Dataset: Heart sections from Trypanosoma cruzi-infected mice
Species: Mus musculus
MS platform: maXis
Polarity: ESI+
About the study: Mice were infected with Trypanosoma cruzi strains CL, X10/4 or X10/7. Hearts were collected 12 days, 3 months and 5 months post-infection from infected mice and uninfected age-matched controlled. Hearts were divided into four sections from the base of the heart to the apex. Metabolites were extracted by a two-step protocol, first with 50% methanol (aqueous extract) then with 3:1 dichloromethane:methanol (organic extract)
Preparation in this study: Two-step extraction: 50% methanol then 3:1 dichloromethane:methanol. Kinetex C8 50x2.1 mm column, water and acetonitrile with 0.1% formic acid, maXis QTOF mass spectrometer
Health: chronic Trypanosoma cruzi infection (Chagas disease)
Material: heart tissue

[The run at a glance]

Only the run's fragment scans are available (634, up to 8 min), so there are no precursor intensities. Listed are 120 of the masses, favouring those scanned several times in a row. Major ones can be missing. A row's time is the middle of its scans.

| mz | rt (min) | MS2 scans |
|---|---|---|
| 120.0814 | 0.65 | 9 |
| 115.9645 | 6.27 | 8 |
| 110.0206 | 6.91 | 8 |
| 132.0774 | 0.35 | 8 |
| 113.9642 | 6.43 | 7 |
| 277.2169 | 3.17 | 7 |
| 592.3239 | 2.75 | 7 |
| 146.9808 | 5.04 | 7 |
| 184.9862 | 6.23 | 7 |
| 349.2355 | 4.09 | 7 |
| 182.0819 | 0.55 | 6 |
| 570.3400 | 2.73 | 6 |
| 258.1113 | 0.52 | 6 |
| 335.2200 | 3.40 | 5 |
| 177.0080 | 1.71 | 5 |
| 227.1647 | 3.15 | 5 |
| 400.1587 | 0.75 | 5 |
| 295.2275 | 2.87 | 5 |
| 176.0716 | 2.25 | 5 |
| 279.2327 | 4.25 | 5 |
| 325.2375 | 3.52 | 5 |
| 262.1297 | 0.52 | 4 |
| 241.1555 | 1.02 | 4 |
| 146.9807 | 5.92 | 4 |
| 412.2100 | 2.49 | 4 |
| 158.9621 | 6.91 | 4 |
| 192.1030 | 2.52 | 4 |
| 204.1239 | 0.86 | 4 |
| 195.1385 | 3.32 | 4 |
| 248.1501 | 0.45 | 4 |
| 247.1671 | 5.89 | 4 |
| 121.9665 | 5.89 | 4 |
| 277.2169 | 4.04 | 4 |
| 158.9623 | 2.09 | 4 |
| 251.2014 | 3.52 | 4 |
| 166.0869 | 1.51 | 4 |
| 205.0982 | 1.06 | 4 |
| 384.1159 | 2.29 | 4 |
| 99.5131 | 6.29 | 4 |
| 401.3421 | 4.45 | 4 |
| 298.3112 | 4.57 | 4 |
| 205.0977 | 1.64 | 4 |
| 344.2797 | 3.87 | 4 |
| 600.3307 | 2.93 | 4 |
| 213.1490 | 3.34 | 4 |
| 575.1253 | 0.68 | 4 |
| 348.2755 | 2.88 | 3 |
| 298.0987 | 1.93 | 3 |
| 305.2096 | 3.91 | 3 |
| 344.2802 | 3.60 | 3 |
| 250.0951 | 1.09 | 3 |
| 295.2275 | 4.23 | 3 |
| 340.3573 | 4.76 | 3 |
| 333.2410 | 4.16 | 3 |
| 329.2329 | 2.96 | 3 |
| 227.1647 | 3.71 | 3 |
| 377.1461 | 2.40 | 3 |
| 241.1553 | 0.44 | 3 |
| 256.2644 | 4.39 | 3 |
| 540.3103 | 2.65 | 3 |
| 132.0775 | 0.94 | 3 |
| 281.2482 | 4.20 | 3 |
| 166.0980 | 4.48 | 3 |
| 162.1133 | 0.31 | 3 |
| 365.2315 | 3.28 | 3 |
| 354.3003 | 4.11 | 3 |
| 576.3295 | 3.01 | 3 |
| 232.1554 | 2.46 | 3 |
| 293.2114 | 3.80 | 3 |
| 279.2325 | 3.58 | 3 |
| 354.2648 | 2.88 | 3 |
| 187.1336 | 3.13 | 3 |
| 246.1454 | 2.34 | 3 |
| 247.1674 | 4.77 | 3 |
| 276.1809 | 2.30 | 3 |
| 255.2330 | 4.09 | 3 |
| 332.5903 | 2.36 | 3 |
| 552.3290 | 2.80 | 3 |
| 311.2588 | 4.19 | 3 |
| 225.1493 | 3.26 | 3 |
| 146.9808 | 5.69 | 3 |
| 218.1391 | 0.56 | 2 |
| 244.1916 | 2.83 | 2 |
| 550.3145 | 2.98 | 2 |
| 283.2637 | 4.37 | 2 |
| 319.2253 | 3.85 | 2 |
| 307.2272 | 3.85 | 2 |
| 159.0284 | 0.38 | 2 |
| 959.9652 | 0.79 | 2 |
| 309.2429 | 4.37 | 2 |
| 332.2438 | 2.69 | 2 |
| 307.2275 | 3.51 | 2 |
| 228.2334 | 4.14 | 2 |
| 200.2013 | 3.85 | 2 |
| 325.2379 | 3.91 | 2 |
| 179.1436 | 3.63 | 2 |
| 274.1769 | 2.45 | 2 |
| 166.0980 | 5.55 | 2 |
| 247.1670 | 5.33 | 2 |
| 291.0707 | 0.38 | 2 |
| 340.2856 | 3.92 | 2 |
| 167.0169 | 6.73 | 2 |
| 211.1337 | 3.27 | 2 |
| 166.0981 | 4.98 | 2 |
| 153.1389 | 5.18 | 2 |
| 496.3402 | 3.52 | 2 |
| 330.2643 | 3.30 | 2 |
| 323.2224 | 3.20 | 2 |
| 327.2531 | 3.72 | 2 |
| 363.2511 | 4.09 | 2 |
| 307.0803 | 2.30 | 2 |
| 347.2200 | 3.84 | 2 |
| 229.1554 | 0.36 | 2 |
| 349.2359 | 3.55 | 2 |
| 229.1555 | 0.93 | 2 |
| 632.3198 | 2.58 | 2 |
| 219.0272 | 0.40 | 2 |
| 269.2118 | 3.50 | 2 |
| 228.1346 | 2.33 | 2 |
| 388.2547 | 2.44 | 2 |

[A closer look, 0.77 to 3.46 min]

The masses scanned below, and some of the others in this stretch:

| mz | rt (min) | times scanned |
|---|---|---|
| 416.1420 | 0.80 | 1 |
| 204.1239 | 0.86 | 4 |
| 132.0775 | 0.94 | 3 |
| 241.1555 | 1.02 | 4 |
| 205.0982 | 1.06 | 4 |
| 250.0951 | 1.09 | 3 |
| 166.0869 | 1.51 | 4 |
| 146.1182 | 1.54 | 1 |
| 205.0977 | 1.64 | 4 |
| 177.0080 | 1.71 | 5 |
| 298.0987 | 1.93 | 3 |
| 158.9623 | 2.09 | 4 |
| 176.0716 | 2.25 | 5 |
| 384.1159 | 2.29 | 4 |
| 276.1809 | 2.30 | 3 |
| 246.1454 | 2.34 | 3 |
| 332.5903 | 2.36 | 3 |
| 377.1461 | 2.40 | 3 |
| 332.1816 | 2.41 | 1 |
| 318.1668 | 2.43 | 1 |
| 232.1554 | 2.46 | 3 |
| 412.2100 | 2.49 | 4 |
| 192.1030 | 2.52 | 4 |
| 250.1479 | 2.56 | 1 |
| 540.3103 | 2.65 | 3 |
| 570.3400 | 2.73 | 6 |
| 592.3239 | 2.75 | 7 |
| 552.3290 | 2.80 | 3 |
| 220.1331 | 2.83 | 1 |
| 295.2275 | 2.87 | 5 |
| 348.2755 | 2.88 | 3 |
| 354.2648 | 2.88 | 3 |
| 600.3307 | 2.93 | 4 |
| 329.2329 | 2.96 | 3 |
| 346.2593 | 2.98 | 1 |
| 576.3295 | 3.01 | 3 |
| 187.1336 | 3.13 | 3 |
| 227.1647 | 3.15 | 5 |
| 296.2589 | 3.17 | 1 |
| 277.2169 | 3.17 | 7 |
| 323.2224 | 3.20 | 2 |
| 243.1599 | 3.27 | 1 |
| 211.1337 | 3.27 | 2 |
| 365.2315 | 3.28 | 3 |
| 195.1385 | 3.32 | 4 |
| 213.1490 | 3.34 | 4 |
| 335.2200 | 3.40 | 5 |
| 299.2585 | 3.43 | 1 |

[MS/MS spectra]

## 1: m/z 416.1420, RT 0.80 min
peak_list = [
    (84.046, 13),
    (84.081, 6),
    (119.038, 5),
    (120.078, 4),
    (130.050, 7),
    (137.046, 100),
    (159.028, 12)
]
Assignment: Fragments with one fitting formula: 84.081 C5H10N+, 84.046 C4H6NO+.

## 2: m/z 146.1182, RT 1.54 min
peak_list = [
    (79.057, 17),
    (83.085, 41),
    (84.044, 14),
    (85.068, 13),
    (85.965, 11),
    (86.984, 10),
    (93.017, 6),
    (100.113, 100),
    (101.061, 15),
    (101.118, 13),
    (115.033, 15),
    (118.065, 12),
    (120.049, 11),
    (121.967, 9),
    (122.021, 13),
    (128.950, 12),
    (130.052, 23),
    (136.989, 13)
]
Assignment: Ion formula C7H16NO2+; adduct and structure open. Estimated probability 0.94. Class: Carboxylic acids and derivatives.
Annotated peaks:
  83.085 C6H11+ (loss of CH5NO2)
  84.044 C4H6NO+
  100.113 C6H14N+ (loss of CH2O2)
  101.061 C5H9O2+ (loss of C2H7N)

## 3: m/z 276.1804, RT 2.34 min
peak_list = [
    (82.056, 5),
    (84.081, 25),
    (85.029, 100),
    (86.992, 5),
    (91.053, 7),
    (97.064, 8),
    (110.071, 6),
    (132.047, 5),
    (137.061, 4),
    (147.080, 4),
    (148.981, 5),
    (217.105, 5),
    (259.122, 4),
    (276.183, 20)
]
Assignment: Ion formula probably C13H26NO5+. Estimated probability 0.57.
Annotated peaks:
  84.081 C5H10N+
  85.029 C4H5O2+
  91.053 C7H7+
  97.064 C6H9O+
  137.061 C8H9O2+
  147.080 C10H11O+
  276.183 C13H26NO5+ (precursor)

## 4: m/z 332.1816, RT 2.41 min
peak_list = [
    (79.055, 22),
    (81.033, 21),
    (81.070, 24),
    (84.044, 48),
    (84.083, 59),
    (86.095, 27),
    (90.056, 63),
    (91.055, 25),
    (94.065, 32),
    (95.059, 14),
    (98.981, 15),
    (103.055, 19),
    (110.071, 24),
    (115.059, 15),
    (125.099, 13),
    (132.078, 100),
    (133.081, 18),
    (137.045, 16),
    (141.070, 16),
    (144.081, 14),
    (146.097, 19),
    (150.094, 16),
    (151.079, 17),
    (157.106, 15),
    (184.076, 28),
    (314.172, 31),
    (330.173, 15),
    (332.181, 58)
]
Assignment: Losses from the precursor: H2O to 314.172. Fragments with one fitting formula: 146.097 C10H12N+, 103.055 C8H7+, 94.065 C6H8N+, 91.055 C7H7+, 90.056 C3H8NO2+, 86.095 C5H12N+, 79.055 C6H7+. Possible markers: 91.055 (benzyl or tropylium).

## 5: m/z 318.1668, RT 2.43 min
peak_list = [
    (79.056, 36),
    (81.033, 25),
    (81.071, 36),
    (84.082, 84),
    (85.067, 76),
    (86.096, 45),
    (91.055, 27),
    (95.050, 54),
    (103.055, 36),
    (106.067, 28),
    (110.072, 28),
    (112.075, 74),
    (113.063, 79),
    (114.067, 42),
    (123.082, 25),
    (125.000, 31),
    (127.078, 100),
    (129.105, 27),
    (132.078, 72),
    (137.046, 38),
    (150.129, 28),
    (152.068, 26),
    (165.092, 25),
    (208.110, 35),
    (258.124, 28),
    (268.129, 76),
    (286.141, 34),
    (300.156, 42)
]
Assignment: Ion formula probably C13H24N3O6+. The call may need more than this one scan. Estimated probability 0.63.
Ranked candidates for C13H23N3O6 [M+H]+:
  Leu-Asp-Ala, CC(C)CC(N)C(=O)NC(CC(=O)O)C(=O)NC(C)C(=O)O 0.08
  Ile-Asp-Ala, CCC(C)C(N)C(=O)NC(CC(=O)O)C(=O)NC(C)C(=O)O 0.05
  not listed 0.87
Annotated peaks:
  81.033 C5H5O+
  81.071 C6H9+
  84.082 C5H10N+
  86.096 C5H12N+
  91.055 C7H7+
  95.050 C6H7O+
  103.055 C8H7+
  106.067 C7H8N+
  110.072 C5H8N3+
  112.075 C6H10NO+
  125.000 C4HN2O3+
  132.078 C4H10N3O2+
  137.046 C4H9O5+
  150.129 C10H16N+
  165.092 C10H13O2+
  268.129 C12H18N3O4+
  286.141 C12H20N3O5+ (loss of CH4O)
  300.156 C13H22N3O5+ (loss of H2O)

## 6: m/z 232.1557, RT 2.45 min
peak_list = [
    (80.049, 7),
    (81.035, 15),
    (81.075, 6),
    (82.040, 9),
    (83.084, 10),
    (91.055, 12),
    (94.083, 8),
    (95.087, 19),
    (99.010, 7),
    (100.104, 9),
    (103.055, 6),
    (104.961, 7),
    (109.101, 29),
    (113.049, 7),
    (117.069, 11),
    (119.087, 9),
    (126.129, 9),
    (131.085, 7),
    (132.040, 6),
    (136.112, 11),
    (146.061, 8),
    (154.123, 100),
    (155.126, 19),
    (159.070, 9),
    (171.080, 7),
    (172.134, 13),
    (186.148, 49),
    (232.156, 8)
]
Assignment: Ion formula C11H22NO4+; adduct and structure open. Estimated probability 0.91.
Annotated peaks:
  80.049 C5H6N+
  81.035 C5H5O+
  91.055 C7H7+
  95.087 C7H11+
  103.055 C8H7+
  109.101 C8H13+
  117.069 C9H9+
  119.087 C9H11+
  126.129 C8H16N+
  131.085 C10H11+
  136.112 C9H14N+
  154.123 C9H16NO+ (loss of C2H6O3)
  172.134 C9H18NO2+ (loss of C2H4O2)
  186.148 C10H20NO2+ (loss of CH2O2)
  232.156 C11H22NO4+ (precursor)

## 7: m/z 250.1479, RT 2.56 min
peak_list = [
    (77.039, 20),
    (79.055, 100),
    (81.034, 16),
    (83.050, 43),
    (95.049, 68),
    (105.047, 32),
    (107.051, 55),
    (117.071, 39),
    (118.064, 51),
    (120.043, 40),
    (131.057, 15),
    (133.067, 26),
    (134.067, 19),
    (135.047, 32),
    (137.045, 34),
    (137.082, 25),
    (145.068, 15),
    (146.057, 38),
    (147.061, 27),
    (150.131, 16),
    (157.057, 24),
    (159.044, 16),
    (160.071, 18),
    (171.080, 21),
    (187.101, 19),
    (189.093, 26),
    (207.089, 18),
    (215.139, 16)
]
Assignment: Candidate ion formulas, none certain: C11H24NO3S+ 0.17.

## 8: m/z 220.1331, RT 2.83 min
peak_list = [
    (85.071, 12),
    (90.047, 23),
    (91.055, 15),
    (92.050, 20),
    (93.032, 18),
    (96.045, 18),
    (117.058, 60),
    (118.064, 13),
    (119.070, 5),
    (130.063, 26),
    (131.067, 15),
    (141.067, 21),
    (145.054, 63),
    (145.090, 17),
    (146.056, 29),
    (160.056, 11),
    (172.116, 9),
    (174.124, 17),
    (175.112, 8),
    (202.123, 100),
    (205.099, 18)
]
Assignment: Ion formula C13H18NO2+; adduct and structure open. Estimated probability 0.90.
Annotated peaks:
  91.055 C7H7+
  92.050 C6H6N+
  93.032 C6H5O+
  96.045 C5H6NO+
  175.112 C12H15O+ (loss of CH3NO)
  202.123 C13H16NO+ (loss of H2O)

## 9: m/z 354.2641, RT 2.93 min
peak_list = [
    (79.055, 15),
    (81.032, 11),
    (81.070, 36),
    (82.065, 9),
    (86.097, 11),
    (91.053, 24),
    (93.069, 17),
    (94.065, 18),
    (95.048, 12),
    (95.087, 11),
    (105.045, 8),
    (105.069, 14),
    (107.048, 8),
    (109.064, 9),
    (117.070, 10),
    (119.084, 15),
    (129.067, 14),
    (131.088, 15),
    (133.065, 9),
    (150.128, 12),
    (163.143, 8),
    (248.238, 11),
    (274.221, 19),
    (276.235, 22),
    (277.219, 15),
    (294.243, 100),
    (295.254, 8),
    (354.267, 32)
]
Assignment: Ion formula C20H36NO4+; adduct and structure open. Estimated probability 1.00.
Annotated peaks:
  79.055 C6H7+
  81.032 C5H5O+
  81.070 C6H9+
  82.065 C5H8N+
  86.097 C5H12N+
  91.053 C7H7+
  93.069 C7H9+
  94.065 C6H8N+
  95.048 C6H7O+
  95.087 C7H11+
  105.069 C8H9+
  107.048 C7H7O+
  109.064 C7H9O+
  117.070 C9H9+
  119.084 C9H11+
  133.065 C9H9O+
  150.128 C10H16N+
  248.238 C17H30N+
  276.235 C18H30NO+ (loss of C2H6O3)
  277.219 C18H29O2+ (loss of C2H7NO2)
  294.243 C18H32NO2+ (loss of C2H4O2)
  354.267 C20H36NO4+ (precursor)

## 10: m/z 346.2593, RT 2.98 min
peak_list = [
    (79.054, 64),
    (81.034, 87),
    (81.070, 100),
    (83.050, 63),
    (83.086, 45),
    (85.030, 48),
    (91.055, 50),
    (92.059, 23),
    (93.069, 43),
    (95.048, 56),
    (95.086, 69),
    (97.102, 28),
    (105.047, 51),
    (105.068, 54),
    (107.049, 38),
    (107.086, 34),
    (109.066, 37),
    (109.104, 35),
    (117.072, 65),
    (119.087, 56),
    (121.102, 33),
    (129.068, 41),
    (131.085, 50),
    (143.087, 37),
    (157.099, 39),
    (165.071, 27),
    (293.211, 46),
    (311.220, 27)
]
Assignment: Ion formula C18H36NO5+; adduct and structure open. This ion alone may not settle the call. Estimated probability 0.94.
Annotated peaks:
  79.054 C6H7+
  81.034 C5H5O+
  81.070 C6H9+
  83.050 C5H7O+
  83.086 C6H11+
  85.030 C4H5O2+
  91.055 C7H7+
  93.069 C7H9+
  95.048 C6H7O+
  95.086 C7H11+
  97.102 C7H13+
  107.049 C7H7O+
  107.086 C8H11+
  109.066 C7H9O+
  119.087 C9H11+
  121.102 C9H13+
  129.068 C10H9+
  131.085 C10H11+
  143.087 C11H11+
  293.211 C18H29O3+ (loss of 2 H2O + NH3)
  311.220 C18H31O4+ (loss of H2O + NH3)

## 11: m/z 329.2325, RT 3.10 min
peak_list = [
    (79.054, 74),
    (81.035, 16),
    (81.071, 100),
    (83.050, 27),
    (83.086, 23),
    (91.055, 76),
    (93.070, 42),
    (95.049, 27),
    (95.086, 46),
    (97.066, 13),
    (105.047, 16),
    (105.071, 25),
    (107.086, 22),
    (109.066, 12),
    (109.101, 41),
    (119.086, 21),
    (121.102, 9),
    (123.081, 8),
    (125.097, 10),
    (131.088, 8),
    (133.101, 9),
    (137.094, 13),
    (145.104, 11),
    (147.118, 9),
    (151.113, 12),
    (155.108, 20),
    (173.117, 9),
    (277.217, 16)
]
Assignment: Ion formula C18H33O5+; adduct and structure open. Estimated probability 0.99.
Annotated peaks:
  79.054 C6H7+
  81.035 C5H5O+
  81.071 C6H9+
  83.050 C5H7O+
  83.086 C6H11+
  91.055 C7H7+
  93.070 C7H9+
  95.049 C6H7O+
  95.086 C7H11+
  97.066 C6H9O+
  105.071 C8H9+
  107.086 C8H11+
  109.066 C7H9O+
  109.101 C8H13+
  119.086 C9H11+
  121.102 C9H13+
  123.081 C8H11O+
  125.097 C8H13O+
  133.101 C10H13+
  147.118 C11H15+
  151.113 C10H15O+
  155.108 C9H15O2+
  173.117 C9H17O3+

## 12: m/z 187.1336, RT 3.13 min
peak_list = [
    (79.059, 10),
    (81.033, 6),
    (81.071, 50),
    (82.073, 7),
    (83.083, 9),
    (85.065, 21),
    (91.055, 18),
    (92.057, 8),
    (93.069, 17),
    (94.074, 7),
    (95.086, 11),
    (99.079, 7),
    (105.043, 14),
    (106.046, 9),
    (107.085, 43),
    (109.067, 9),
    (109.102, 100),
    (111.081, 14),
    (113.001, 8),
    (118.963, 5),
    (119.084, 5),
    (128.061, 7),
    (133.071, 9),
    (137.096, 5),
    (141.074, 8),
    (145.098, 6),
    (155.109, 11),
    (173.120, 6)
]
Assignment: Ion formula C10H19O3+; adduct and structure open. Estimated probability 1.00.
Annotated peaks:
  81.033 C5H5O+
  81.071 C6H9+
  85.065 C5H9O+
  91.055 C7H7+
  93.069 C7H9+
  95.086 C7H11+ (loss of C3H8O3)
  107.085 C8H11+
  109.102 C8H13+ (loss of C2H6O3)
  111.081 C7H11O+ (loss of C3H8O2)
  119.084 C9H11+
  137.096 C9H13O+

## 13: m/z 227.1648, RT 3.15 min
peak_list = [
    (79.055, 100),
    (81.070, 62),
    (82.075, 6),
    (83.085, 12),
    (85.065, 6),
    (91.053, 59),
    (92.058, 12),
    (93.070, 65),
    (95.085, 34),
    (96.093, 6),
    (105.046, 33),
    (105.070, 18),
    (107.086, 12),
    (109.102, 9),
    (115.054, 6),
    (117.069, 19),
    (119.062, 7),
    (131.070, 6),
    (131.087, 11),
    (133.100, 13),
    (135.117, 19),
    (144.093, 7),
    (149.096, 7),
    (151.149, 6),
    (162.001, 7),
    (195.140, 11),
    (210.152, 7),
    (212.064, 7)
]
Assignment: Ion formula C13H23O3+; adduct and structure open. Estimated probability 1.00.
Annotated peaks:
  79.055 C6H7+
  81.070 C6H9+
  83.085 C6H11+
  85.065 C5H9O+
  91.053 C7H7+
  93.070 C7H9+
  95.085 C7H11+
  105.070 C8H9+
  107.086 C8H11+
  109.102 C8H13+
  115.054 C9H7+
  117.069 C9H9+
  131.070 C6H11O3+ (loss of C7H12)
  131.087 C10H11+
  133.100 C10H13+
  135.117 C10H15+ (loss of C3H8O3)
  149.096 C10H13O+
  151.149 C11H19+ (loss of C2H4O3)
  195.140 C12H19O2+ (loss of CH4O)

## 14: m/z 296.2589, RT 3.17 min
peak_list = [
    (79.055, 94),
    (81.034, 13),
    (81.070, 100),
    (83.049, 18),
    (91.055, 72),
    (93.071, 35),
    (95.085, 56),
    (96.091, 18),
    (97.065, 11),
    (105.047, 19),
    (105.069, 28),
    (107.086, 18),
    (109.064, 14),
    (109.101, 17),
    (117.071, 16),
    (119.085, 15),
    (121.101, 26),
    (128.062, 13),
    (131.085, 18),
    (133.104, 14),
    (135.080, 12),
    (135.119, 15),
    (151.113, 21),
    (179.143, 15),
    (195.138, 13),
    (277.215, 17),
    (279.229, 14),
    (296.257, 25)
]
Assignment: Ion formula C18H34NO2+; adduct and structure open. Estimated probability 0.99.
Annotated peaks:
  79.055 C6H7+
  81.034 C5H5O+
  81.070 C6H9+
  83.049 C5H7O+
  91.055 C7H7+
  93.071 C7H9+
  95.085 C7H11+
  97.065 C6H9O+
  105.069 C8H9+
  107.086 C8H11+
  109.064 C7H9O+
  109.101 C8H13+
  117.071 C9H9+
  119.085 C9H11+
  121.101 C9H13+
  131.085 C10H11+
  135.080 C9H11O+
  151.113 C10H15O+
  179.143 C12H19O+
  195.138 C12H19O2+
  296.257 C18H34NO2+ (precursor)

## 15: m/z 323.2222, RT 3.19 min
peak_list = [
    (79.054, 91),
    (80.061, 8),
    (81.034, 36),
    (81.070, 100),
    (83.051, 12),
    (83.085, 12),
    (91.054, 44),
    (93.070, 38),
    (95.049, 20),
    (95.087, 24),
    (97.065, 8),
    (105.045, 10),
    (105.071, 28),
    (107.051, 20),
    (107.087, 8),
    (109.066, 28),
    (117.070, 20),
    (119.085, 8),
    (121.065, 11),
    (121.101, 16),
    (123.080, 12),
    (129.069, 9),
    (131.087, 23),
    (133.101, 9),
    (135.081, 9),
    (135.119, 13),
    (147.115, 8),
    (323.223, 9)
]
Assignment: Ion formula C19H31O4+; adduct and structure open. Estimated probability 1.00.
Annotated peaks:
  79.054 C6H7+
  81.034 C5H5O+
  81.070 C6H9+
  83.051 C5H7O+
  83.085 C6H11+
  91.054 C7H7+
  93.070 C7H9+
  95.049 C6H7O+
  95.087 C7H11+
  97.065 C6H9O+
  105.071 C8H9+
  109.066 C7H9O+
  117.070 C9H9+
  119.085 C9H11+
  121.065 C8H9O+
  121.101 C9H13+
  123.080 C8H11O+
  129.069 C10H9+
  131.087 C10H11+
  133.101 C10H13+
  135.081 C9H11O+
  135.119 C10H15+
  323.223 C19H31O4+ (precursor)

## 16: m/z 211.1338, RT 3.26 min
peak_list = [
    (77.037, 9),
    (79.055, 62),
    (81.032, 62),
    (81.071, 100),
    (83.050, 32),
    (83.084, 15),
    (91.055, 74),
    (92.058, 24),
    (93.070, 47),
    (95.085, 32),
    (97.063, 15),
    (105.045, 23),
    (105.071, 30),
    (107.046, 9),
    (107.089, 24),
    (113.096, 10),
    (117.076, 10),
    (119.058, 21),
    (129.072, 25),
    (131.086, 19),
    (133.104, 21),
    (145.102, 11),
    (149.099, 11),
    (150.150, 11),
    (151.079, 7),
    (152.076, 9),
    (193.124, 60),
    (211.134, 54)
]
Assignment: Ion formula C12H19O3+; adduct and structure open. Estimated probability 1.00.
Ranked candidates for C12H18O3 [M+H]+:
  Jasmonic acid, CCC=CCC1C(=O)CCC1CC(=O)O 0.09
  not listed 0.91
Annotated peaks:
  77.037 C6H5+
  79.055 C6H7+
  81.032 C5H5O+
  81.071 C6H9+
  83.050 C5H7O+
  83.084 C6H11+
  91.055 C7H7+
  93.070 C7H9+
  95.085 C7H11+
  105.071 C8H9+
  113.096 C7H13O+ (loss of C5H6O2)
  131.086 C10H11+
  145.102 C11H13+
  193.124 C12H17O2+ (loss of H2O)
  211.134 C12H19O3+ (precursor)

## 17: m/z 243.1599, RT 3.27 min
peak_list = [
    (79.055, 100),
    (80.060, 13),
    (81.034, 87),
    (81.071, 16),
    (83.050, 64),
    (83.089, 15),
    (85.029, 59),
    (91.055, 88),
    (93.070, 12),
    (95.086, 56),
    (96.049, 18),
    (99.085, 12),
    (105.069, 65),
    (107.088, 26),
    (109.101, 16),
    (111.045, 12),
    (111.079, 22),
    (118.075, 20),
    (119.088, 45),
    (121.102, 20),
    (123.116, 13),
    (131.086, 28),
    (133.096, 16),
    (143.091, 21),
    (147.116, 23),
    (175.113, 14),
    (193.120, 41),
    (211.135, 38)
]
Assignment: Ion formula probably C13H23O4+. Estimated probability 0.57.
Annotated peaks:
  79.055 C6H7+
  81.034 C5H5O+
  81.071 C6H9+
  83.050 C5H7O+
  85.029 C4H5O2+
  91.055 C7H7+
  93.070 C7H9+
  95.086 C7H11+
  105.069 C8H9+
  109.101 C8H13+
  111.045 C6H7O2+
  111.079 C7H11O+
  121.102 C9H13+
  123.116 C9H15+
  131.086 C10H11+
  147.116 C11H15+
  175.113 C12H15O+
  211.135 C12H19O3+ (loss of CH4O)

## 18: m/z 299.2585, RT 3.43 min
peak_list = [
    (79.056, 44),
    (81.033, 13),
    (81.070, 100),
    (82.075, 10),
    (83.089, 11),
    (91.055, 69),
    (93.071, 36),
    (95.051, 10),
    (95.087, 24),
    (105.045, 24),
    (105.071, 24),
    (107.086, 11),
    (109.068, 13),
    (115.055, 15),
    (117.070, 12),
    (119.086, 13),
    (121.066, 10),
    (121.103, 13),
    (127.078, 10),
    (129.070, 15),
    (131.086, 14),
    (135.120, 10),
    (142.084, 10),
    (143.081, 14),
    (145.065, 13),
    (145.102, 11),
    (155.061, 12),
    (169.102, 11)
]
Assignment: Ion formula probably C18H35O3+. Estimated probability 0.68.
Annotated peaks:
  79.056 C6H7+
  81.033 C5H5O+
  81.070 C6H9+
  91.055 C7H7+
  93.071 C7H9+
  95.087 C7H11+
  105.071 C8H9+
  107.086 C8H11+
  117.070 C9H9+
  119.086 C9H11+
  121.066 C8H9O+
  131.086 C10H11+
  145.102 C11H13+

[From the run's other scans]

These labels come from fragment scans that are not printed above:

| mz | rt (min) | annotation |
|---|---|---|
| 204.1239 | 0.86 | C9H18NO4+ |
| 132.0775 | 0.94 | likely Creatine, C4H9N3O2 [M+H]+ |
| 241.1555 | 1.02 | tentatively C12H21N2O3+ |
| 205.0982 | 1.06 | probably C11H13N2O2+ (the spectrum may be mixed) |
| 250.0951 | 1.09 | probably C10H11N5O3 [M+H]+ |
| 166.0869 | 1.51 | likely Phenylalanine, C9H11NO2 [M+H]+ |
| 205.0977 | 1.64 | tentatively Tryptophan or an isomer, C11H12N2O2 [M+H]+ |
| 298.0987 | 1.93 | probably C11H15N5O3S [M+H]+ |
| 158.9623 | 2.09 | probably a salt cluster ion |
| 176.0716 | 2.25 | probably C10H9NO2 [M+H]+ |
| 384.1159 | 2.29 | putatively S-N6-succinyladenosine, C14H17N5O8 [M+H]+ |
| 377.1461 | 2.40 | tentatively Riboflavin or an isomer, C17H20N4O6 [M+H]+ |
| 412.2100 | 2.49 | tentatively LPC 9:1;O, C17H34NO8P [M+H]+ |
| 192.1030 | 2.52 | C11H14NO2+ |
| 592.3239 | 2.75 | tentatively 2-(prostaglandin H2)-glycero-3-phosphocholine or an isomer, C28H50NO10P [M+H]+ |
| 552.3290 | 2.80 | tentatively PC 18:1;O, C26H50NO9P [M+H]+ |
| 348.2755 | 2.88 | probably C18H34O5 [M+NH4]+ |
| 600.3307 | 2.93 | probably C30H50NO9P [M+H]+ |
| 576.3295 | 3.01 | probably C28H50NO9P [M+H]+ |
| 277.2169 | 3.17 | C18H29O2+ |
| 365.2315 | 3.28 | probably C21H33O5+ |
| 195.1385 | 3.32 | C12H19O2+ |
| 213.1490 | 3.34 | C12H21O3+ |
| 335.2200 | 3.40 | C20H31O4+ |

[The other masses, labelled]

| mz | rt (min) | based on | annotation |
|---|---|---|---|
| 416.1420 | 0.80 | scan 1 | unknown |
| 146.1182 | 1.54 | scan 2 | C7H16NO2+ |
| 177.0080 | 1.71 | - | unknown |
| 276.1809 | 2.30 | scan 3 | tentatively C13H26NO5+ |
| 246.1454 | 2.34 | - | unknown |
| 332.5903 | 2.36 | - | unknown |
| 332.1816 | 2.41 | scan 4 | unknown |
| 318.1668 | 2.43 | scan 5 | tentatively C13H24N3O6+ |
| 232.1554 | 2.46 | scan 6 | C11H22NO4+ |
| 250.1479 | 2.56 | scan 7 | unknown |
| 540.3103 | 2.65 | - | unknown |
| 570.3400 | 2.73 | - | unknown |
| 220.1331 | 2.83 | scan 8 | C13H18NO2+ |
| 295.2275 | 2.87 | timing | probably [M+H-2H2O]+ of the molecule that gives 348.2755 (C18H34O5) |
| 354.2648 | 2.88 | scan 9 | C20H36NO4+ |
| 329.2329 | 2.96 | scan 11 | C18H33O5+ |
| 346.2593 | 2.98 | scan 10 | probably C18H36NO5+ |
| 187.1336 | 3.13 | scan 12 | C10H19O3+ |
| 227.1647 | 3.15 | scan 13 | C13H23O3+ |
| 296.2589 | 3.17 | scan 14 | C18H34NO2+ |
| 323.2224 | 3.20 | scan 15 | C19H31O4+ |
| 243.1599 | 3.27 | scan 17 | tentatively C13H23O4+ |
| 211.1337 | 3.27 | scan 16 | C12H19O3+ |
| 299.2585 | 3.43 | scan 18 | tentatively C18H35O3+ |

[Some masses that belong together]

- At 2.88 min, 2 masses probably come from one molecule, C18H34O5: 348.2755 [M+NH4]+ and 295.2275 [M+H-2H2O]+.